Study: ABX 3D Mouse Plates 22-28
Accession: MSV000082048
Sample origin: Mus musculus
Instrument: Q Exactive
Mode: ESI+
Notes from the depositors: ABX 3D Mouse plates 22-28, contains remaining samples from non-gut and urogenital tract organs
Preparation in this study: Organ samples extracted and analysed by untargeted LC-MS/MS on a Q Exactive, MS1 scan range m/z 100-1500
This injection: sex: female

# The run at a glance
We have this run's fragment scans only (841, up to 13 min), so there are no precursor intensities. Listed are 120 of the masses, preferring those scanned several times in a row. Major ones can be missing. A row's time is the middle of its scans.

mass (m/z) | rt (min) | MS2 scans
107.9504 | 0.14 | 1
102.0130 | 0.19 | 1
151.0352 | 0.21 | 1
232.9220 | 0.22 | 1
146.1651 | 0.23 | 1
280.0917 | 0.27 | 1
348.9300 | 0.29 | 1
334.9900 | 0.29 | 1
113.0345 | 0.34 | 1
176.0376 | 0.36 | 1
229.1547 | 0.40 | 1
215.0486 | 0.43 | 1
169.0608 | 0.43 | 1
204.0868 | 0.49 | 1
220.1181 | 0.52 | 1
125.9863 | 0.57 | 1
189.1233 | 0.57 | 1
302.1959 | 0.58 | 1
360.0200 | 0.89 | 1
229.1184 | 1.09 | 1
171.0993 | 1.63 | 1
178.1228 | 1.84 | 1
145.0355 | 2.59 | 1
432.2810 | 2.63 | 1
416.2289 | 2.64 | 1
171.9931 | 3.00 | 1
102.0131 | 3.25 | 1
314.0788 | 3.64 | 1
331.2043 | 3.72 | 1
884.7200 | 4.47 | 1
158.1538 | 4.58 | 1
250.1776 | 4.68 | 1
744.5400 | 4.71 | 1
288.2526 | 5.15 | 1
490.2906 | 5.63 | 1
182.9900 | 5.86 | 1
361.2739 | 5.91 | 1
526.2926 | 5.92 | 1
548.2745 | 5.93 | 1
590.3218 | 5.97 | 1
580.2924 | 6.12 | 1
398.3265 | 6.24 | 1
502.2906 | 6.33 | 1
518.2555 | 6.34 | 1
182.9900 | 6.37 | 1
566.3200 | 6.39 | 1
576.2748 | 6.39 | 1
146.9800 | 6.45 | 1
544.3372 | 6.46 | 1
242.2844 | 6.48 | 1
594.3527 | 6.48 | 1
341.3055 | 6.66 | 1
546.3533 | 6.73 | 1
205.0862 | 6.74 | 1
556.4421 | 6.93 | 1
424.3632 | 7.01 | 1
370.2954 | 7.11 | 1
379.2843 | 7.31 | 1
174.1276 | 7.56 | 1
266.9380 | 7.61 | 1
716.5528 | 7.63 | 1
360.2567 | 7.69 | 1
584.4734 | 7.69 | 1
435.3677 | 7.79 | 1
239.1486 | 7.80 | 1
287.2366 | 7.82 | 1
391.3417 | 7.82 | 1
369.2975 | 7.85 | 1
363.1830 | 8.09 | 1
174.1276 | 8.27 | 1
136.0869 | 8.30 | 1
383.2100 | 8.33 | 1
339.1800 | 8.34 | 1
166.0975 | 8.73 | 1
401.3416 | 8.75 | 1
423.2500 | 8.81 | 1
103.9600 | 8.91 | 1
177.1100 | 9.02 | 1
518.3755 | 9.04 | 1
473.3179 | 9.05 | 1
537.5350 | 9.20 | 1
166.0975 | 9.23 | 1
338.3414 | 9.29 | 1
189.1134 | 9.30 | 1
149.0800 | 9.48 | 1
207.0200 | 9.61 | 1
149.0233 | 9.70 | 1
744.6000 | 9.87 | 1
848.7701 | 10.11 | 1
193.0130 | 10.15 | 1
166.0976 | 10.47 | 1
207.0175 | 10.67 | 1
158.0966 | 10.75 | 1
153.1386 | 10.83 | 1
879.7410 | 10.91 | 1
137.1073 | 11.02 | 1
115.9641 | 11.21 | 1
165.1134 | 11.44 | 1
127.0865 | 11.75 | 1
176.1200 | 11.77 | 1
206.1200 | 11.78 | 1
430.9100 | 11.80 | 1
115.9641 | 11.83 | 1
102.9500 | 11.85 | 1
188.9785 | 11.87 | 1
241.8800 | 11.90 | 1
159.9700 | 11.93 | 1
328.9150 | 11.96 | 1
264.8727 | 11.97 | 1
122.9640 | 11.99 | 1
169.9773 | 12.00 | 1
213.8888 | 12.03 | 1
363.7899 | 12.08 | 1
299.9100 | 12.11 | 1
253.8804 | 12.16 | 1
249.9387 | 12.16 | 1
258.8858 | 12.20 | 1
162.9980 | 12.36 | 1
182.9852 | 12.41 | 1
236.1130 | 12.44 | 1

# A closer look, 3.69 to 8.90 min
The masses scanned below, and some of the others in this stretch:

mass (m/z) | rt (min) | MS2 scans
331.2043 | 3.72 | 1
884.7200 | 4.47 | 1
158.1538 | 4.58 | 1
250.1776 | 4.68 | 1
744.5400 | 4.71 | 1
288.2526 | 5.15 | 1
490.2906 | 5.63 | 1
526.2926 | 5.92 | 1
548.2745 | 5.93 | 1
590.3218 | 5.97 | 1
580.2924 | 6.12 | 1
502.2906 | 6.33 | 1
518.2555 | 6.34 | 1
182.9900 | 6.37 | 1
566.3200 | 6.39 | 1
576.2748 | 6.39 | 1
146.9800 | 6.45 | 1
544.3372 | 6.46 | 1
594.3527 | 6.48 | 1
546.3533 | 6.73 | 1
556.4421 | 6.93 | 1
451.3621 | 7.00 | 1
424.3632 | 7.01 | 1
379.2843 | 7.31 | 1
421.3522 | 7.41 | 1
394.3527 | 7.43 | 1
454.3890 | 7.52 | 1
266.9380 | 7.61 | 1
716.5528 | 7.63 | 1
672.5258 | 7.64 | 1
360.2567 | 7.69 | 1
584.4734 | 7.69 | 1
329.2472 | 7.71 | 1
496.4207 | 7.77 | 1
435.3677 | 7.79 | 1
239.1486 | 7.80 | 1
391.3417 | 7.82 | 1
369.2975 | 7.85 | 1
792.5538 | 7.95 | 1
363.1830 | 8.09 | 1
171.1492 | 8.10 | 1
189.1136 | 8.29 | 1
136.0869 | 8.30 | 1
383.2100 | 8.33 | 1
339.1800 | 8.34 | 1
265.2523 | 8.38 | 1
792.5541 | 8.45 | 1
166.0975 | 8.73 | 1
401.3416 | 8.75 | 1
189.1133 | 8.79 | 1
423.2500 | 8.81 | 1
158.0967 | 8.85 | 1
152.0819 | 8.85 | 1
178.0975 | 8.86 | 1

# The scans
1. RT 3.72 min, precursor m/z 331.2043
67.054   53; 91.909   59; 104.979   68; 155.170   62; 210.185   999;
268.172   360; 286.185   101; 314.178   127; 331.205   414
Ion formula C16H31N2O3S+; adduct and structure open. Class: Carboxylic acids and derivatives.
Peaks:
  331.205 = C16H31N2O3S+ precursor
  314.178 = C16H28NO3S+ (loss of NH3)
  286.185 = C15H28NO2S+ (loss of CH3NO)
  268.172 = C15H26NOS+ (loss of CH5NO2)
  210.185 = C13H24NO+
  67.054 = C5H7+

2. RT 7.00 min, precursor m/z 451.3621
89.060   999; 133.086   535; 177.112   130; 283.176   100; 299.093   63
C24H51O7+; most likely C24H50O7 as [M+H]+. No structure assigned. Class: Organooxygen compounds.
Ranked candidates for C24H50O7 [M+H]+:
  Hexaethylene glycol monododecyl ether, CCCCCCCCCCCCOCCOCCOCCOCCOCCOCCO 0.45
  something else 0.55
Peaks:
  283.176 = C12H27O7+

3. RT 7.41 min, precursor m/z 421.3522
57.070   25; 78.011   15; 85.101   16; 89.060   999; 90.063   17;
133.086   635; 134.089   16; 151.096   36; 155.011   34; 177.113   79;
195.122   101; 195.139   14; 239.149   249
C23H49O6+; most likely C23H48O6 as [M+H]+. No structure assigned.
Ranked candidates for C23H48O6 [M+H]+:
  2-[2-[2-[2-(2-tridecoxyethoxy)ethoxy]ethoxy]ethoxy]ethanol, CCCCCCCCCCCCCOCCOCCOCCOCCOCCO 0.16
  CCCCCCCCCCCC(C)OCCOCCOCCOCCOCCO (in silico) 0.08
  something else 0.76
Peaks:
  239.149 = C10H23O6+
  195.122 = C8H19O5+

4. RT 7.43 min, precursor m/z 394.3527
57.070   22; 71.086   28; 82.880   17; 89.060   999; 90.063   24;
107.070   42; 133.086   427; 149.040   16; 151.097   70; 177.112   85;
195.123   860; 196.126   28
C21H48NO5+; most likely C21H44O5 as [M+NH4]+. No structure assigned. Class: Organooxygen compounds.
Ranked candidates for C21H44O5 [M+NH4]+:
  2-[2-[2-(2-tridecoxyethoxy)ethoxy]ethoxy]ethanol, CCCCCCCCCCCCCOCCOCCOCCOCCO 0.13
  2-[2-[2-(2-tridecan-7-yloxyethoxy)ethoxy]ethoxy]ethanol, CCCCCCC(CCCCCC)OCCOCCOCCOCCO 0.06
  CCCCCCCCCCCC(C)OCCOCCOCCOCCO (in silico) 0.04
  something else 0.77
Peaks:
  195.123 = C8H19O5+
  151.097 = C6H15O4+
  107.070 = C4H11O3+

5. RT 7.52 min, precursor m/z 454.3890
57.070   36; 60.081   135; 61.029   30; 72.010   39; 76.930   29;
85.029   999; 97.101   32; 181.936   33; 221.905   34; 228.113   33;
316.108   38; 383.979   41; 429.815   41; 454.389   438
Ion formula C27H52NO4+; adduct and structure open.
Peaks:
  454.389 = C27H52NO4+ precursor
  85.029 = C4H5O2+
  60.081 = C3H10N+

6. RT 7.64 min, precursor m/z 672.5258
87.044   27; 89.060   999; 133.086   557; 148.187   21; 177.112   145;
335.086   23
C34H74NO11+; most likely C34H70O11 as [M+NH4]+. No structure assigned.
Ranked candidates for C34H70O11 [M+NH4]+:
  CCCCCCCCCCCCCCOCCOCCOCCOCCOCCOCCOCCOCCOCCOCCO 0.28
  CCCCCCCCCCCCC(C)OCCOCCOCCOCCOCCOCCOCCOCCOCCOCCO (in silico) 0.05
  something else 0.67
Peaks:
  177.112 = C8H17O4+
  133.086 = C6H13O3+
  89.060 = C4H9O2+

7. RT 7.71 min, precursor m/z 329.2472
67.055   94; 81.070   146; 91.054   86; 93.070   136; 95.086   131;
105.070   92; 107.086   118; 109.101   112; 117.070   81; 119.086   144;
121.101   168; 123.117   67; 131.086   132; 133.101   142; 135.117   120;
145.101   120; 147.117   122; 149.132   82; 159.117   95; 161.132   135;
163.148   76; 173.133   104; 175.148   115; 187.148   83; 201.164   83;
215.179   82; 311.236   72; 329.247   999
Ion formula C22H33O2+; adduct and structure open. Class: Fatty Acyls.
Peaks:
  329.247 = C22H33O2+ precursor
  311.236 = C22H31O+ (loss of H2O)
  215.179 = C16H23+
  201.164 = C15H21+
  187.148 = C14H19+
  175.148 = C13H19+
  173.133 = C13H17+
  163.148 = C12H19+
  161.132 = C12H17+
  159.117 = C12H15+
  149.132 = C11H17+
  147.117 = C11H15+
  145.101 = C11H13+
  135.117 = C10H15+
  133.101 = C10H13+
  131.086 = C10H11+
  123.117 = C9H15+
  121.101 = C9H13+
  119.086 = C9H11+
  117.070 = C9H9+
  109.101 = C8H13+
  107.086 = C8H11+
  105.070 = C8H9+
  95.086 = C7H11+
  93.070 = C7H9+
  91.054 = C7H7+
  81.070 = C6H9+
  67.055 = C5H7+

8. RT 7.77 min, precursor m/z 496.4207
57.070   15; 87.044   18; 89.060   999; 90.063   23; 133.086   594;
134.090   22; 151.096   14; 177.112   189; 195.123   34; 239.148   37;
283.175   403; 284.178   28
C26H58NO7+; most likely C26H54O7 as [M+NH4]+. No structure assigned. Class: Organooxygen compounds.
Peaks:
  283.175 = C12H27O7+

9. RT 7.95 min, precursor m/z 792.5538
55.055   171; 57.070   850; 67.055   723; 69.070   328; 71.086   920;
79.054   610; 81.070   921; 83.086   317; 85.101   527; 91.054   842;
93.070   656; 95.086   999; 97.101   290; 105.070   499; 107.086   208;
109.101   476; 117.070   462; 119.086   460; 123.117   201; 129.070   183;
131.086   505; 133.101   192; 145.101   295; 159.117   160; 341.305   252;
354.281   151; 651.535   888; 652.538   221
Fragments are those of a phosphatidylethanolamine. Mass fits PE 40:6, C45H78NO8P, as [M+H]+. Sum composition; the individual chains are not resolved.
Peaks:
  651.535 = C43H71O4+
  354.281 = C24H36NO+
  341.305 = C21H41O3+
  159.117 = C12H15+
  145.101 = C11H13+
  133.101 = C10H13+
  131.086 = C10H11+
  129.070 = C10H9+
  123.117 = C9H15+
  119.086 = C9H11+
  117.070 = C9H9+
  109.101 = C8H13+
  107.086 = C8H11+
  105.070 = C8H9+
  97.101 = C7H13+
  95.086 = C7H11+
  93.070 = C7H9+
  91.054 = C7H7+
  85.101 = C6H13+
  83.086 = C6H11+
  81.070 = C6H9+
  79.054 = C6H7+
  71.086 = C5H11+
  69.070 = C5H9+
  67.055 = C5H7+
  57.070 = C4H9+
  55.055 = C4H7+

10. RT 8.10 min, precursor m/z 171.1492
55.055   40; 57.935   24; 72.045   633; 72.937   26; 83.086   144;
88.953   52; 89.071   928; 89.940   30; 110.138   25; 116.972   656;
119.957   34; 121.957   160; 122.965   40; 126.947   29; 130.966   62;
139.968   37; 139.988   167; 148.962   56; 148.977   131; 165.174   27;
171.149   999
C9H19N2O+; most likely C9H18N2O as [M+H]+. No structure assigned.
Ranked candidates for C9H18N2O [M+H]+:
  3-Cyclohexyl-1,1-dimethylurea, CN(C)C(=O)NC1CCCCC1 0.34
  1-Cyclohexyl-3-ethylurea, CCNC(=O)NC1CCCCC1 0.04
  something else 0.62
Peaks:
  171.149 = C9H19N2O+ precursor
  89.071 = C3H9N2O+ (loss of C6H10)
  83.086 = C6H11+ (loss of C3H8N2O)
  72.045 = C3H6NO+ (loss of C6H13N)
  55.055 = C4H7+

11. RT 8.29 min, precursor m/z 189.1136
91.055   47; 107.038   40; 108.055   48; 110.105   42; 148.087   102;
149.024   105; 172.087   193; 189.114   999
Ion formula C10H13N4+; adduct and structure open.
Peaks:
  189.114 = C10H13N4+ precursor
  172.087 = C10H10N3+ (loss of NH3)
  148.087 = C8H10N3+ (loss of C2H3N)
  108.055 = C5H6N3+ (loss of C5H7N)
  91.055 = C7H7+ (loss of C3H6N4)

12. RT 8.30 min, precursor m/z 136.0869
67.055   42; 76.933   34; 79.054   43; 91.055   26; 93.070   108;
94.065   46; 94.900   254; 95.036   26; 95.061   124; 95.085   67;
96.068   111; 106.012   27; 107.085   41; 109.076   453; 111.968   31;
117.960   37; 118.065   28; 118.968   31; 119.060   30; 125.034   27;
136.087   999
Ion formula C7H10N3+; adduct and structure open.
Peaks:
  136.087 = C7H10N3+ precursor
  119.060 = C7H7N2+ (loss of NH3)
  109.076 = C6H9N2+ (loss of HCN)
  95.061 = C5H7N2+ (loss of C2H3N)
  94.065 = C6H8N+ (loss of CH2N2)
  79.054 = C6H7+ (loss of CH3N3)
  67.055 = C5H7+ (loss of C2H3N3)

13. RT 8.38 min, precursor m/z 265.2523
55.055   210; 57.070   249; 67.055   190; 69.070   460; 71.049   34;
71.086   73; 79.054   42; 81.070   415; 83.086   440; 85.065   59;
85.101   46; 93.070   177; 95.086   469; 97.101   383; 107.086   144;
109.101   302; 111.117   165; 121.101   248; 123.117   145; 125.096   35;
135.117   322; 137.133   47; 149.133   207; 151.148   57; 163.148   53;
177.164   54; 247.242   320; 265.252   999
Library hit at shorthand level: FA 18:1 | C18H34O2 | [M+H-H2O]+. Class: fatty acid.
Peaks:
  265.252 = C18H33O+ precursor
  247.242 = C18H31+ (loss of H2O)
  177.164 = C13H21+ (loss of C5H12O)
  163.148 = C12H19+
  151.148 = C11H19+
  149.133 = C11H17+
  137.133 = C10H17+
  135.117 = C10H15+
  125.096 = C8H13O+
  123.117 = C9H15+
  121.101 = C9H13+
  111.117 = C8H15+
  109.101 = C8H13+
  107.086 = C8H11+
  97.101 = C7H13+
  95.086 = C7H11+
  93.070 = C7H9+
  85.101 = C6H13+
  85.065 = C5H9O+
  83.086 = C6H11+
  81.070 = C6H9+
  79.054 = C6H7+
  71.086 = C5H11+
  71.049 = C4H7O+
  69.070 = C5H9+
  67.055 = C5H7+
  57.070 = C4H9+
  55.055 = C4H7+

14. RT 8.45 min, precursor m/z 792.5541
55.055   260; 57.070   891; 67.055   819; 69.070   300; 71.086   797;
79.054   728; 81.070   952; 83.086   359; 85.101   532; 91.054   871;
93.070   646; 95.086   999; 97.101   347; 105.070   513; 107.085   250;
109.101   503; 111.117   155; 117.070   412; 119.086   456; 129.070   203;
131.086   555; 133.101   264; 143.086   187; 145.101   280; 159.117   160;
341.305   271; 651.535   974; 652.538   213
PE 40:6, C45H78NO8P, [M+H]+; phosphatidylethanolamine by its class-specific fragments. Only the total of carbons and double bonds is known.
Peaks:
  651.535 = C43H71O4+
  341.305 = C21H41O3+
  159.117 = C12H15+
  145.101 = C11H13+
  143.086 = C11H11+
  133.101 = C10H13+
  131.086 = C10H11+
  129.070 = C10H9+
  119.086 = C9H11+
  117.070 = C9H9+
  111.117 = C8H15+
  109.101 = C8H13+
  107.085 = C8H11+
  105.070 = C8H9+
  97.101 = C7H13+
  95.086 = C7H11+
  93.070 = C7H9+
  91.054 = C7H7+
  85.101 = C6H13+
  83.086 = C6H11+
  81.070 = C6H9+
  79.054 = C6H7+
  71.086 = C5H11+
  69.070 = C5H9+
  67.055 = C5H7+
  57.070 = C4H9+
  55.055 = C4H7+

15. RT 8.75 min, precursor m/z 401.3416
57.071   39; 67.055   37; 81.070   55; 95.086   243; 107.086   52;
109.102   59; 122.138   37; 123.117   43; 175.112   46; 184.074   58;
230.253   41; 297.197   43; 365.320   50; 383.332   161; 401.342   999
Ion formula C27H45O2+; adduct and structure open. Class: Steroids and steroid derivatives.
Peaks:
  401.342 = C27H45O2+ precursor
  383.332 = C27H43O+ (loss of H2O)
  365.320 = C27H41+ (loss of 2 H2O)
  175.112 = C12H15O+
  123.117 = C9H15+
  109.102 = C8H13+
  107.086 = C8H11+
  95.086 = C7H11+
  81.070 = C6H9+
  67.055 = C5H7+
  57.071 = C4H9+

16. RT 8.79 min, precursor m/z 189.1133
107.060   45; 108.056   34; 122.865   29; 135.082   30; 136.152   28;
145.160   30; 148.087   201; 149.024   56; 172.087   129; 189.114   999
Ion formula C10H13N4+; adduct and structure open.
Peaks:
  189.114 = C10H13N4+ precursor
  172.087 = C10H10N3+ (loss of NH3)
  148.087 = C8H10N3+ (loss of C2H3N)
  108.056 = C5H6N3+ (loss of C5H7N)
  107.060 = C6H7N2+ (loss of C4H6N2)

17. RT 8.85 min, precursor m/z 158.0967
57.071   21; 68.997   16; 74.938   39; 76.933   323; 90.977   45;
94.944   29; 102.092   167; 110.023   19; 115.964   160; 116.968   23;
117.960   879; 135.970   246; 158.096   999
Reads as inorganic or metal-containing ion.

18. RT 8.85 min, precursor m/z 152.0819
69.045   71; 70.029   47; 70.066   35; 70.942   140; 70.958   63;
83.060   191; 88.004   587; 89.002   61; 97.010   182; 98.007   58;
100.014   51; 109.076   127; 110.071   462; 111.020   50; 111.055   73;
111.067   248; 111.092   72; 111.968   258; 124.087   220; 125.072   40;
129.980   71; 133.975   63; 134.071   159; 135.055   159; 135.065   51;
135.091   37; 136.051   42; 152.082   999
Tentative composition C7H10N3O+.
Peaks:
  152.082 = C7H10N3O+ precursor
  136.051 = C6H6N3O+ (loss of CH4)
  135.055 = C7H7N2O+ (loss of NH3)
  134.071 = C7H8N3+ (loss of H2O)
  125.072 = C6H9N2O+ (loss of HCN)
  124.087 = C6H10N3+ (loss of CO)
  111.055 = C5H7N2O+ (loss of C2H3N)
  110.071 = C5H8N3+ (loss of C2H2O)
  109.076 = C6H9N2+ (loss of HNCO)
  83.060 = C4H7N2+ (loss of C3H3NO)
  70.066 = C4H8N+ (loss of C3H2N2O)
  70.029 = C3H4NO+ (loss of C4H6N2)
  69.045 = C3H5N2+ (loss of C4H5NO)

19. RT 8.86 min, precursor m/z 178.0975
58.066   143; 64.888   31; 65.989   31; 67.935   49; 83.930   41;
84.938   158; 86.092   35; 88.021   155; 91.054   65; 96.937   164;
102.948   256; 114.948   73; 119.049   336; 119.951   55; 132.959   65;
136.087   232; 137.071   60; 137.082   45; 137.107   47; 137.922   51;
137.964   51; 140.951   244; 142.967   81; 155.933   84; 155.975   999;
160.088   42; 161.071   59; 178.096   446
Tentative composition C9H12N3O+. This spectrum alone may not be enough to confirm it.

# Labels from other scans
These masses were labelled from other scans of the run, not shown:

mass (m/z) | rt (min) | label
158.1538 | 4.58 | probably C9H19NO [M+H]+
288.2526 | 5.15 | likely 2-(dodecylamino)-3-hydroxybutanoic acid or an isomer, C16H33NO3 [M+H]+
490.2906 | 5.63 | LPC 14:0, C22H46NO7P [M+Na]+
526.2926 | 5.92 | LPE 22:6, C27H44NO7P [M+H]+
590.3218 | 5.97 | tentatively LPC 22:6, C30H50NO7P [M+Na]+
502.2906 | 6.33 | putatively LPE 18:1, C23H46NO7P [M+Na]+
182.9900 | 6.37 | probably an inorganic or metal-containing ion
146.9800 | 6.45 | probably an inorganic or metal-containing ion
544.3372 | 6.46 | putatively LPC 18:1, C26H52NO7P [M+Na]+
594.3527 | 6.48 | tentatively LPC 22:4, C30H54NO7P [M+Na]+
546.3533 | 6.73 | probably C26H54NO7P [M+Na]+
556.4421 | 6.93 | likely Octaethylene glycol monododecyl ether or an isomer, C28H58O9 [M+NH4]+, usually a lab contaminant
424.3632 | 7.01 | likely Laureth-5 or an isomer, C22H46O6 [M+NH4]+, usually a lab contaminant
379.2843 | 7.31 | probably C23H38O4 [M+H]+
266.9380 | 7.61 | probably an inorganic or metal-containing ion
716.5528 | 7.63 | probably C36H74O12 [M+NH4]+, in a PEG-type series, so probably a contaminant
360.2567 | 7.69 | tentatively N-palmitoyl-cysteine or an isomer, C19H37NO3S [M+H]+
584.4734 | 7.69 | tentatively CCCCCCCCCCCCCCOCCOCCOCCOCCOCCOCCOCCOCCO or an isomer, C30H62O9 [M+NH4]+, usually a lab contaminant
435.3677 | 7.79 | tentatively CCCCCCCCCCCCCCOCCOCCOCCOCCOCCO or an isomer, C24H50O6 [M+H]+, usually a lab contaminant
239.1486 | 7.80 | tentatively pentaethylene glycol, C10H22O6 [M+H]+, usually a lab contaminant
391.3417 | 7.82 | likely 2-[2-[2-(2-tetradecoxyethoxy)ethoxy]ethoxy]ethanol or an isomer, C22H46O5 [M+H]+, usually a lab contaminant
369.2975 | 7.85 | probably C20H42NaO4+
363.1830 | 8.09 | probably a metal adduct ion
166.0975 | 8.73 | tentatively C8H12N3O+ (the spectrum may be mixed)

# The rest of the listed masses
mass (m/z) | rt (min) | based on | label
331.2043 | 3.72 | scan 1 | C16H31N2O3S+
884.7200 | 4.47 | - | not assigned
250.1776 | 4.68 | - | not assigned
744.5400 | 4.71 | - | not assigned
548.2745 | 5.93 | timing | probably [M+Na]+ of the molecule that gives 526.2926 (LPE 22:6)
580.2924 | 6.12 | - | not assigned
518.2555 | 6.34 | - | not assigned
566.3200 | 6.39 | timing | probably [M+2Na-H]+ of the molecule that gives 544.3372 (putatively LPC 18:1)
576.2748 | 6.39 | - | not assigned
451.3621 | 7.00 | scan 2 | probably C24H50O7 [M+H]+
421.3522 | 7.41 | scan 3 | probably C23H48O6 [M+H]+
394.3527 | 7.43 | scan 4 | probably C21H44O5 [M+NH4]+, in a PEG-type series, so probably a contaminant
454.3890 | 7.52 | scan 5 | C27H52NO4+
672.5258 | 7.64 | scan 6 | probably C34H70O11 [M+NH4]+, in a PEG-type series, so probably a contaminant
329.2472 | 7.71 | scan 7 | C22H33O2+
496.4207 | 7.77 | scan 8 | probably C26H54O7 [M+NH4]+, in a PEG-type series, so probably a contaminant
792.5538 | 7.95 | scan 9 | PE 40:6, C45H78NO8P [M+H]+
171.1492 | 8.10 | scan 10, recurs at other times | probably C9H18N2O [M+H]+ (perhaps background, or a peak's tail)
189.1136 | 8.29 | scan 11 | C10H13N4+
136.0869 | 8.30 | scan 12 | C7H10N3+
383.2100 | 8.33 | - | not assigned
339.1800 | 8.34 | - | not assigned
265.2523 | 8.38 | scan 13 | putatively FA 18:1, C18H34O2 [M+H-H2O]+
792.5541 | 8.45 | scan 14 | PE 40:6, C45H78NO8P [M+H]+
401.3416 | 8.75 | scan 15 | C27H45O2+
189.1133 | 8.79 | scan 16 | C10H13N4+
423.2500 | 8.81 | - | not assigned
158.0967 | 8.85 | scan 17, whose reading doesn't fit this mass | not assigned
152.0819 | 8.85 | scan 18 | tentatively C7H10N3O+
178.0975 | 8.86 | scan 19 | tentatively C9H12N3O+

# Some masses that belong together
- At 5.92 min, 2 masses probably come from one molecule, LPE 22:6 (C27H44NO7P): 526.2926 [M+H]+ and 548.2745 [M+Na]+.
- At 6.46 min, 2 masses probably come from one molecule, putatively LPC 18:1 (C26H52NO7P): 544.3372 [M+Na]+ and 566.3200 [M+2Na-H]+.